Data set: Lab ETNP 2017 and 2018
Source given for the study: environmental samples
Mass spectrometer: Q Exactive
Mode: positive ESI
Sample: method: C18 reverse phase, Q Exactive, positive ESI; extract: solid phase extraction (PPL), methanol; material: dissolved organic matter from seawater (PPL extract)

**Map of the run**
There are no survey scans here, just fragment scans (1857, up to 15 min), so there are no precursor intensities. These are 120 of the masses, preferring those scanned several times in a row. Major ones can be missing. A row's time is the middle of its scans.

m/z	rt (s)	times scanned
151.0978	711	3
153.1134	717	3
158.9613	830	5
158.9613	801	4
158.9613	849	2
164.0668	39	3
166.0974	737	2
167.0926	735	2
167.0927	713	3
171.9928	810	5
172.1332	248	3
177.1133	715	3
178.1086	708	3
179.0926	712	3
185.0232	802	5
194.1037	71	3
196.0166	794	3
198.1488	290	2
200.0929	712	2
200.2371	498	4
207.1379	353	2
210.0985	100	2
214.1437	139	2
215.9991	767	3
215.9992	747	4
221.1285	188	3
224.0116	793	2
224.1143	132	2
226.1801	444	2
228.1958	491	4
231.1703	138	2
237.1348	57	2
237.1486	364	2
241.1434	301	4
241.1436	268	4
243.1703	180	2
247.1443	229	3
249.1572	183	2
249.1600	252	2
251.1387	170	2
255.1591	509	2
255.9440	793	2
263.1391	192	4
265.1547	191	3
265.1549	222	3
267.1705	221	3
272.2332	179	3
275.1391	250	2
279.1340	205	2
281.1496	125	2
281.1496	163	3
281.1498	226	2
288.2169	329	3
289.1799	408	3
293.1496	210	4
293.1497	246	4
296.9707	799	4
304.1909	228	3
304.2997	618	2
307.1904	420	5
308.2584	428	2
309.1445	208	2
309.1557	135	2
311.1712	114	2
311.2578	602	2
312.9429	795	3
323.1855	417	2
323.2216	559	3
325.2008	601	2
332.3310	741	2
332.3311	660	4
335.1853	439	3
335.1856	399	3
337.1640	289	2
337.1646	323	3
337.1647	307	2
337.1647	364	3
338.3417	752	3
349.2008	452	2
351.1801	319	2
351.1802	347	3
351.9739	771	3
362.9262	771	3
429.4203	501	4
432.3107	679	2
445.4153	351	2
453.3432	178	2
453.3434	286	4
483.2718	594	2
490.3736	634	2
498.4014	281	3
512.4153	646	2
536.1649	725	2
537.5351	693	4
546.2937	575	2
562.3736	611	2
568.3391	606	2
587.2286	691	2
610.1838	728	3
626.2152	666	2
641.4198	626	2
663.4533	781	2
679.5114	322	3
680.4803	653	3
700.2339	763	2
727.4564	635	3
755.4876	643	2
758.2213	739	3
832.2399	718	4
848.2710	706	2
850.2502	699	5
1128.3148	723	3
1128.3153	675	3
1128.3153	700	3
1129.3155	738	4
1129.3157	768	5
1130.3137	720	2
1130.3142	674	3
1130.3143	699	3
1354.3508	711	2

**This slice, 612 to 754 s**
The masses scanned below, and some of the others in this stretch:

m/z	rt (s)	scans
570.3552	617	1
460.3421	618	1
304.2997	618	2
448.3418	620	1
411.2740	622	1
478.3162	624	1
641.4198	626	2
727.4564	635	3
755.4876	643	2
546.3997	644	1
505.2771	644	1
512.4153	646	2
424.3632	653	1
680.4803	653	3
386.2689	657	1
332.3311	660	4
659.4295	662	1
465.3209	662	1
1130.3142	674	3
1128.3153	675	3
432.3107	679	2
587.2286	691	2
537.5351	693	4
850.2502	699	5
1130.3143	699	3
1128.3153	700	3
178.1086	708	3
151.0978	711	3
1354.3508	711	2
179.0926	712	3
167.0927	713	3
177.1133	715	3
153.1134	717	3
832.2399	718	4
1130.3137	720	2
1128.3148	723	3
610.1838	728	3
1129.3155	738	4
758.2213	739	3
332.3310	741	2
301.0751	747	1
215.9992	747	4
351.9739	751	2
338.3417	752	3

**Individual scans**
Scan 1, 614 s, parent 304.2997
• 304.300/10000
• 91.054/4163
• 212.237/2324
Benzododecinium, CCCCCCCCCCCC[N+](C)(C)Cc1ccccc1 or a close isomer (C21H38N, [M]+). Estimated probability 0.97. Likely class: Benzene and substituted derivatives.
Peak formulas, by exact mass:
  91.054: C7H7+
  212.237: C14H30N+ loss of C7H8
  304.300: C21H38N+ precursor

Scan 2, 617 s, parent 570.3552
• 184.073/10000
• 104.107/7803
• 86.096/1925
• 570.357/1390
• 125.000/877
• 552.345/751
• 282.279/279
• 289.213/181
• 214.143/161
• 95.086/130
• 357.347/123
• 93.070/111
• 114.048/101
Lipid: LPC 22:5 (C30H52NO7P, [M+H]+).
Peak formulas, by exact mass:
  86.096: C5H12N+
  104.107: C5H14NO+
  125.000: C2H6O4P+
  184.073: C5H15NO4P+
  552.345: C30H51NO6P+ loss of H2O
  570.357: C30H53NO7P+ precursor

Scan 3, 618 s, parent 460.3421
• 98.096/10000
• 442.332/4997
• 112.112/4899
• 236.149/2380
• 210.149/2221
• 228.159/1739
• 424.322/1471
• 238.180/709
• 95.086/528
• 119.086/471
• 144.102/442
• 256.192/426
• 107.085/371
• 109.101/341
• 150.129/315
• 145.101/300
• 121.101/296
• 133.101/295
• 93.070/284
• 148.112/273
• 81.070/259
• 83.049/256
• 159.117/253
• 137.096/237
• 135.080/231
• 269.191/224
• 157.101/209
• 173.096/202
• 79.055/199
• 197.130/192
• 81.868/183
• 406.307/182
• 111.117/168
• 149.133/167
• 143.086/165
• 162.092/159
The ion is C28H46NO4+. Estimated probability 1.00.
Peak formulas, by exact mass:
  95.086: C7H11+
  98.096: C6H12N+
  112.112: C7H14N+
  119.086: C9H11+
  144.102: C7H14NO2+
  210.149: C12H20NO2+
  228.159: C12H22NO3+
  238.180: C14H24NO2+
  256.192: C14H26NO3+
  442.332: C28H44NO3+ loss of H2O

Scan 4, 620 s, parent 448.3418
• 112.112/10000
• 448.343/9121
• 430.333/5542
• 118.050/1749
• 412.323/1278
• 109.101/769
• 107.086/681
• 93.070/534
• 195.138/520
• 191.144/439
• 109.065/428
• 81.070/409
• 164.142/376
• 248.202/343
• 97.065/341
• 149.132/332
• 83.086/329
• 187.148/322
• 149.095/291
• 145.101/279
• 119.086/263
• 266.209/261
The ion is C27H46NO4+. Estimated probability 1.00. Likely class: Steroids and steroid derivatives.
Peak formulas, by exact mass:
  81.070: C6H9+
  93.070: C7H9+
  107.086: C8H11+
  109.065: C7H9O+
  109.101: C8H13+
  112.112: C7H14N+
  118.050: C4H8NO3+
  191.144: C13H19O+
  195.138: C12H19O2+
  448.343: C27H46NO4+ precursor

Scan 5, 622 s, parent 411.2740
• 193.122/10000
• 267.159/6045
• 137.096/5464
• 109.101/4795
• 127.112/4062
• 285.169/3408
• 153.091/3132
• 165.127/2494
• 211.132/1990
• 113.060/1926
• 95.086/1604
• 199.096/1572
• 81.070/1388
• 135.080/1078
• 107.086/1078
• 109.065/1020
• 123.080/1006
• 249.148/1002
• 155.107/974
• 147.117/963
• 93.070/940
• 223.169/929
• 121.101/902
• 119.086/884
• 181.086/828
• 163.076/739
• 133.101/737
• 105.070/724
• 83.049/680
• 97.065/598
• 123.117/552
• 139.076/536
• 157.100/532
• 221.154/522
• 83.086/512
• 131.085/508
The ion is C23H39O6+. Estimated probability 0.99.
Peak formulas, by exact mass:
  81.070: C6H9+
  83.049: C5H7O+
  83.086: C6H11+
  93.070: C7H9+
  95.086: C7H11+
  97.065: C6H9O+
  105.070: C8H9+
  107.086: C8H11+
  109.065: C7H9O+
  109.101: C8H13+
  113.060: C6H9O2+
  119.086: C9H11+
  121.101: C9H13+
  123.080: C8H11O+
  123.117: C9H15+
  127.112: C8H15O+
  131.085: C10H11+
  133.101: C10H13+
  135.080: C9H11O+
  137.096: C9H13O+
  139.076: C8H11O2+
  147.117: C11H15+
  153.091: C9H13O2+
  155.107: C9H15O2+
  157.100: C12H13+
  163.076: C10H11O2+
  165.127: C11H17O+
  181.086: C10H13O3+
  193.122: C12H17O2+
  199.096: C10H15O4+
  211.132: C12H19O3+
  221.154: C14H21O2+ loss of C9H18O4
  223.169: C14H23O2+ loss of C9H16O4
  249.148: C15H21O3+ loss of C8H18O3
  267.159: C15H23O4+ loss of C8H16O2
  285.169: C15H25O5+ loss of C8H14O

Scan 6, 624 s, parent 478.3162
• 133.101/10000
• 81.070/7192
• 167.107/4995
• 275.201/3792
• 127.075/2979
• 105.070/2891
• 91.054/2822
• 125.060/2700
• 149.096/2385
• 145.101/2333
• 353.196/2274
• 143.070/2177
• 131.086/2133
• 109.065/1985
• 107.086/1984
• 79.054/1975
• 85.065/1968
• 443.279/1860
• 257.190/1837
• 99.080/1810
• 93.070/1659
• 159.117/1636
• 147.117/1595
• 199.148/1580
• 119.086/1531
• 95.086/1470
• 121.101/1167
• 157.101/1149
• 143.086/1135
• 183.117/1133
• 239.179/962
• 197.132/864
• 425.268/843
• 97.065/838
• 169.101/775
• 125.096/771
The ion is C27H44NO6+. Estimated probability 0.99.
Peak formulas, by exact mass:
  79.054: C6H7+
  81.070: C6H9+
  85.065: C5H9O+
  91.054: C7H7+
  93.070: C7H9+
  95.086: C7H11+
  97.065: C6H9O+
  99.080: C6H11O+
  105.070: C8H9+
  107.086: C8H11+
  109.065: C7H9O+
  119.086: C9H11+
  121.101: C9H13+
  125.060: C7H9O2+
  125.096: C8H13O+
  127.075: C7H11O2+
  131.086: C10H11+
  133.101: C10H13+
  143.070: C7H11O3+
  143.086: C11H11+
  145.101: C11H13+
  147.117: C11H15+
  149.096: C10H13O+
  157.101: C12H13+
  159.117: C12H15+
  167.107: C10H15O2+
  169.101: C13H13+
  183.117: C14H15+
  197.132: C15H17+
  199.148: C15H19+
  239.179: C18H23+
  257.190: C18H25O+
  275.201: C18H27O2+
  353.196: C19H29O6+ loss of C8H15N
  425.268: C27H37O4+ loss of 2 H2O + NH3
  443.279: C27H39O5+ loss of H2O + NH3

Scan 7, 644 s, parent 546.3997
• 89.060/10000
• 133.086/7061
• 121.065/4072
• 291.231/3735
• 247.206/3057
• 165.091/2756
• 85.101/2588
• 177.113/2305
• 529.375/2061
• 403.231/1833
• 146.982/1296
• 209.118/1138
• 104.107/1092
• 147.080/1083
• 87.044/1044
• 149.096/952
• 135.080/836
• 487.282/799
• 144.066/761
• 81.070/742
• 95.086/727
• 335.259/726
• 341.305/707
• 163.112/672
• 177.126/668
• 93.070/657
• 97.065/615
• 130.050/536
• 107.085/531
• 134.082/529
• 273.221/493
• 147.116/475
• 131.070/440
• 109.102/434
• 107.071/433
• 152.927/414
The ion is C29H56NO8+. Estimated probability 1.00.
Peak formulas, by exact mass:
  81.070: C6H9+
  85.101: C6H13+
  87.044: C4H7O2+
  93.070: C7H9+
  95.086: C7H11+
  97.065: C6H9O+
  107.071: C4H11O3+
  107.085: C8H11+
  109.102: C8H13+
  121.065: C8H9O+
  131.070: C6H11O3+
  135.080: C9H11O+
  147.080: C10H11O+
  147.116: C11H15+
  149.096: C10H13O+
  163.112: C11H15O+
  165.091: C10H13O2+
  209.118: C12H17O3+
  247.206: C17H27O+
  273.221: C19H29O+
  291.231: C19H31O2+
  341.305: C21H41O3+
  529.375: C29H53O8+ loss of NH3

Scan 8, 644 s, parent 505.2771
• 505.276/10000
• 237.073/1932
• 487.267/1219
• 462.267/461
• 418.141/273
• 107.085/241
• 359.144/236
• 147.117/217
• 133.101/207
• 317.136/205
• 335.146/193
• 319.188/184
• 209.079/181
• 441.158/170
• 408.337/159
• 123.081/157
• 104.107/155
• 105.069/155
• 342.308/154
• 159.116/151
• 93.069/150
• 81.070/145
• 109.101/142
Best ion formula, uncertain: C26H42NaO8+. Estimated probability 0.86.
Peak formulas, by exact mass:
  81.070: C6H9+
  93.069: C7H9+
  105.069: C8H9+
  107.085: C8H11+
  109.101: C8H13+
  123.081: C8H11O+
  133.101: C10H13+
  147.117: C11H15+
  159.116: C12H15+
  209.079: C9H14NaO4+
  237.073: C10H14NaO5+
  317.136: C16H22NaO5+ loss of C10H20O3
  319.188: C17H28NaO4+ loss of C9H14O4
  335.146: C16H24NaO6+ loss of C10H18O2
  487.267: C26H40NaO7+ loss of H2O
  505.276: C26H42NaO8+ precursor

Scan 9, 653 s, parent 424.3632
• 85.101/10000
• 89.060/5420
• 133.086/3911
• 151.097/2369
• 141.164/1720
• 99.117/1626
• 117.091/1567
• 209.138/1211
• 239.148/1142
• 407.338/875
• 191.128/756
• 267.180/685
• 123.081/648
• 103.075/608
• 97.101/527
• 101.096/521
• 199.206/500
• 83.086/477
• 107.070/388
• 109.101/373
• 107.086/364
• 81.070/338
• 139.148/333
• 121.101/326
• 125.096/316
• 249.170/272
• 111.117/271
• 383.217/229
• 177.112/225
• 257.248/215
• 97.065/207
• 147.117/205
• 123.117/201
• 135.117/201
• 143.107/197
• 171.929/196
Ion C22H50NO6+, likely [M+NH4]+ of C22H46O6; structure open. Estimated probability 0.97.
Possible structures for C22H46O6 [M+NH4]+ (probability):
  0.17 CCCCCCCCCCOCC(C)OCC(C)OCCOCCOCCO (in silico)
  0.83 not listed
Peak formulas, by exact mass:
  83.086: C6H11+
  85.101: C6H13+
  97.101: C7H13+
  99.117: C7H15+
  101.096: C6H13O+
  103.075: C5H11O2+
  117.091: C6H13O2+
  123.081: C8H11O+
  141.164: C10H21+
  151.097: C6H15O4+
  191.128: C9H19O4+
  199.206: C13H27O+
  209.138: C9H21O5+
  239.148: C10H23O6+ loss of C12H27N
  267.180: C12H27O6+ loss of C10H23N

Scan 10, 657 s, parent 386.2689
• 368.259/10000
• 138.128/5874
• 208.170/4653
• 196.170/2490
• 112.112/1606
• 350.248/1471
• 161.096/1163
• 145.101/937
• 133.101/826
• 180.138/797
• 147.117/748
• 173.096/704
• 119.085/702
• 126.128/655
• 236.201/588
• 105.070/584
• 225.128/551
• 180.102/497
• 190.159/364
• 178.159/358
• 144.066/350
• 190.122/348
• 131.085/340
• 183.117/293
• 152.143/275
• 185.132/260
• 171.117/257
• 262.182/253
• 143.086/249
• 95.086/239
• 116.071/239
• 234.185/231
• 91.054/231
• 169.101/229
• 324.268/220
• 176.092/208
The ion is C24H36NO3+. Estimated probability 1.00.
Peak formulas, by exact mass:
  105.070: C8H9+
  112.112: C7H14N+
  119.085: C9H11+
  126.128: C8H16N+
  133.101: C10H13+
  138.128: C9H16N+
  145.101: C11H13+
  147.117: C11H15+
  161.096: C11H13O+
  173.096: C12H13O+
  180.102: C10H14NO2+
  180.138: C11H18NO+
  196.170: C12H22NO+ loss of C12H14O2
  208.170: C13H22NO+ loss of C11H14O2
  225.128: C16H17O+ loss of C8H19NO2
  236.201: C15H26NO+ loss of C9H10O2
  350.248: C24H32NO+ loss of 2 H2O
  368.259: C24H34NO2+ loss of H2O

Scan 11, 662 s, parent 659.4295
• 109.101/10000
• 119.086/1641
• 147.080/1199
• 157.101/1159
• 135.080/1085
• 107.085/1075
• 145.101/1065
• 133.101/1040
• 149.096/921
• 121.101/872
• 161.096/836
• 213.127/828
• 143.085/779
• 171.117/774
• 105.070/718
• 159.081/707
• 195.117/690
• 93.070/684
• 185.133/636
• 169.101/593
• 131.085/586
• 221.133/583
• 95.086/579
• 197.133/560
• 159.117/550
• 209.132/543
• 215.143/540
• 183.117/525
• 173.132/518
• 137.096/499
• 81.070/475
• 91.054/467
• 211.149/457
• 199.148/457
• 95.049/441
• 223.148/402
[M+H]+, C42H58O6, CC(=O)OC1CC(C)(C)C(=C=CC(C)=CC=CC(C)=CC=CC=C(C)C=CC=C(C)C(=O)CC23OC2(C)CC(O)CC3(C)C)C(C)(O)C1, Fucoxanthin [level 2]. (Lipids and lipid-like molecules / Prenol lipids).
Peak formulas, by exact mass:
  81.070: C6H9+
  93.070: C7H9+
  95.049: C6H7O+
  95.086: C7H11+
  105.070: C8H9+
  107.085: C8H11+
  109.101: C8H13+
  119.086: C9H11+
  121.101: C9H13+
  131.085: C10H11+
  133.101: C10H13+
  135.080: C9H11O+
  137.096: C9H13O+
  143.085: C11H11+
  145.101: C11H13+
  147.080: C10H11O+
  149.096: C10H13O+
  157.101: C12H13+
  159.081: C11H11O+
  159.117: C12H15+
  161.096: C11H13O+
  169.101: C13H13+
  171.117: C13H15+
  173.132: C13H17+
  183.117: C14H15+
  185.133: C14H17+
  195.117: C15H15+
  197.133: C15H17+
  199.148: C15H19+
  209.132: C16H17+
  211.149: C16H19+
  213.127: C15H17O+
  215.143: C15H19O+
  221.133: C17H17+
  223.148: C17H19+

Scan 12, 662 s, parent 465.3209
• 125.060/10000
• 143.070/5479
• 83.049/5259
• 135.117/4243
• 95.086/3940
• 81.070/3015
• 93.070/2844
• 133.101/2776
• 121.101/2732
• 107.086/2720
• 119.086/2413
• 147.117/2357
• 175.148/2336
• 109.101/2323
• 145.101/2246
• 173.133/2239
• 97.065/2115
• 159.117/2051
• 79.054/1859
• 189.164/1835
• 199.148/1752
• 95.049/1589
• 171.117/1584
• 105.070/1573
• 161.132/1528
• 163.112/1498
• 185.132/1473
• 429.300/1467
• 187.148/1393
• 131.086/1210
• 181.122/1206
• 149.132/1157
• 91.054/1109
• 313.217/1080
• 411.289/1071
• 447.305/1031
The ion is C27H45O6+. Estimated probability 1.00.
Peak formulas, by exact mass:
  79.054: C6H7+
  81.070: C6H9+
  83.049: C5H7O+
  91.054: C7H7+
  93.070: C7H9+
  95.049: C6H7O+
  95.086: C7H11+
  97.065: C6H9O+
  105.070: C8H9+
  107.086: C8H11+
  109.101: C8H13+
  119.086: C9H11+
  121.101: C9H13+
  125.060: C7H9O2+
  131.086: C10H11+
  133.101: C10H13+
  135.117: C10H15+
  143.070: C7H11O3+
  145.101: C11H13+
  147.117: C11H15+
  149.132: C11H17+
  159.117: C12H15+
  161.132: C12H17+
  163.112: C11H15O+
  171.117: C13H15+
  173.133: C13H17+
  175.148: C13H19+
  181.122: C11H17O2+
  185.132: C14H17+
  187.148: C14H19+
  189.164: C14H21+
  199.148: C15H19+
  411.289: C27H39O3+ loss of 3 H2O
  429.300: C27H41O4+ loss of 2 H2O

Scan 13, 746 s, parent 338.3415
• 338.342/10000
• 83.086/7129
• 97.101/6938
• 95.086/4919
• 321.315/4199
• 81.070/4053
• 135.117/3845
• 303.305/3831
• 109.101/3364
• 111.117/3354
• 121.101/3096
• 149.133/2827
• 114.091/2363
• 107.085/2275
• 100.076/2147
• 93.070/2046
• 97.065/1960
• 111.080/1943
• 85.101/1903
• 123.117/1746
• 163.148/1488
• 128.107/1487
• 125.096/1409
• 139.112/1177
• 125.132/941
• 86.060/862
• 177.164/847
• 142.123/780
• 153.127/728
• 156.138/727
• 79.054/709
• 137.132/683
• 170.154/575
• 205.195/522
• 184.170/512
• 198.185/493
Ion C22H44NO+, likely [M+H]+ of C22H43NO; structure open. Estimated probability 0.98.
Peak formulas, by exact mass:
  79.054: C6H7+
  81.070: C6H9+
  83.086: C6H11+
  85.101: C6H13+
  86.060: C4H8NO+
  93.070: C7H9+
  95.086: C7H11+
  97.065: C6H9O+
  97.101: C7H13+
  100.076: C5H10NO+
  107.085: C8H11+
  109.101: C8H13+
  111.080: C7H11O+
  111.117: C8H15+
  114.091: C6H12NO+
  121.101: C9H13+
  123.117: C9H15+
  125.096: C8H13O+
  125.132: C9H17+
  128.107: C7H14NO+
  135.117: C10H15+
  137.132: C10H17+
  139.112: C9H15O+ loss of C13H29N
  142.123: C8H16NO+ loss of C14H28
  149.133: C11H17+
  153.127: C10H17O+ loss of C12H27N
  156.138: C9H18NO+ loss of C13H26
  163.148: C12H19+
  170.154: C10H20NO+ loss of C12H24
  177.164: C13H21+
  184.170: C11H22NO+ loss of C11H22
  198.185: C12H24NO+ loss of C10H20
  303.305: C22H39+ loss of H2O + NH3
  321.315: C22H41O+ loss of NH3
  338.342: C22H44NO+ precursor

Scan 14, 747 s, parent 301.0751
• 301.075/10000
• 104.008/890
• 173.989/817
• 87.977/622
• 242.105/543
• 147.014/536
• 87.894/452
Best ion formula, uncertain: C14H13N4O2S+. A better scan would help confirm this.

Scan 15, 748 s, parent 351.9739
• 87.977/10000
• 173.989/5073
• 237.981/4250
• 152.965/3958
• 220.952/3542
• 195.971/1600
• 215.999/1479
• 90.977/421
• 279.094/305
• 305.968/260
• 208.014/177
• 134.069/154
Likely inorganic or metal-containing ion. Estimated probability 0.80.

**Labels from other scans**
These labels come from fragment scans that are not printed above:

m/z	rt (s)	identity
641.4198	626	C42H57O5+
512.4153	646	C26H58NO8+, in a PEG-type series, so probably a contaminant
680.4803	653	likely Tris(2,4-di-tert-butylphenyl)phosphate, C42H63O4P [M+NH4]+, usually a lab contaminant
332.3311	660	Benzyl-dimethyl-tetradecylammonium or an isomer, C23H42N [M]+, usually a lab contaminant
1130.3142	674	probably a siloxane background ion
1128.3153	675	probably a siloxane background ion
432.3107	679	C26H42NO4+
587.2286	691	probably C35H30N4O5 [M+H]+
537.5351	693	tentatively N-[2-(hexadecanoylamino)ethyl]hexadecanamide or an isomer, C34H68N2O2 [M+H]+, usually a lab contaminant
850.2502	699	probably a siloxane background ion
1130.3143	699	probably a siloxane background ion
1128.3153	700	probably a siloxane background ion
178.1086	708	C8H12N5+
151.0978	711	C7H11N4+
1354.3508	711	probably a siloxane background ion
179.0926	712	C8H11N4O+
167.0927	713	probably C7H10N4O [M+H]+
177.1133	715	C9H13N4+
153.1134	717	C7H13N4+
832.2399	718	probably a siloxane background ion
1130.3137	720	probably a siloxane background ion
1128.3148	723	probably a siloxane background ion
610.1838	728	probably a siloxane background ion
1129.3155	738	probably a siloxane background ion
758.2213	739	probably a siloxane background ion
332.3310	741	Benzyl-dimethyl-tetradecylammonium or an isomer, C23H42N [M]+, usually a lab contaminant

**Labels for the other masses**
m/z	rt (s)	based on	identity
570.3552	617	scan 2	LPC 22:5, C30H52NO7P [M+H]+
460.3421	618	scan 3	C28H46NO4+
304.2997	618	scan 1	Benzododecinium or an isomer, C21H38N [M]+, usually a lab contaminant
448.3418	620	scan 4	C27H46NO4+
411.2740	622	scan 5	C23H39O6+
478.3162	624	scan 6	C27H44NO6+
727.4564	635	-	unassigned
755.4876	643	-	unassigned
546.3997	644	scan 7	C29H56NO8+, in a PEG-type series, so probably a contaminant
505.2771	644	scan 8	tentatively C26H42NaO8+
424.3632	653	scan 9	probably C22H46O6 [M+NH4]+, in a PEG-type series, so probably a contaminant
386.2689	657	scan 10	C24H36NO3+
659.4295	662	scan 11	putatively Fucoxanthin, C42H58O6 [M+H]+
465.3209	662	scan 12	C27H45O6+
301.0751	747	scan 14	tentatively C14H13N4O2S+
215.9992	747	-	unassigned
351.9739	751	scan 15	probably an inorganic or metal-containing ion
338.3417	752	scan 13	probably C22H43NO [M+H]+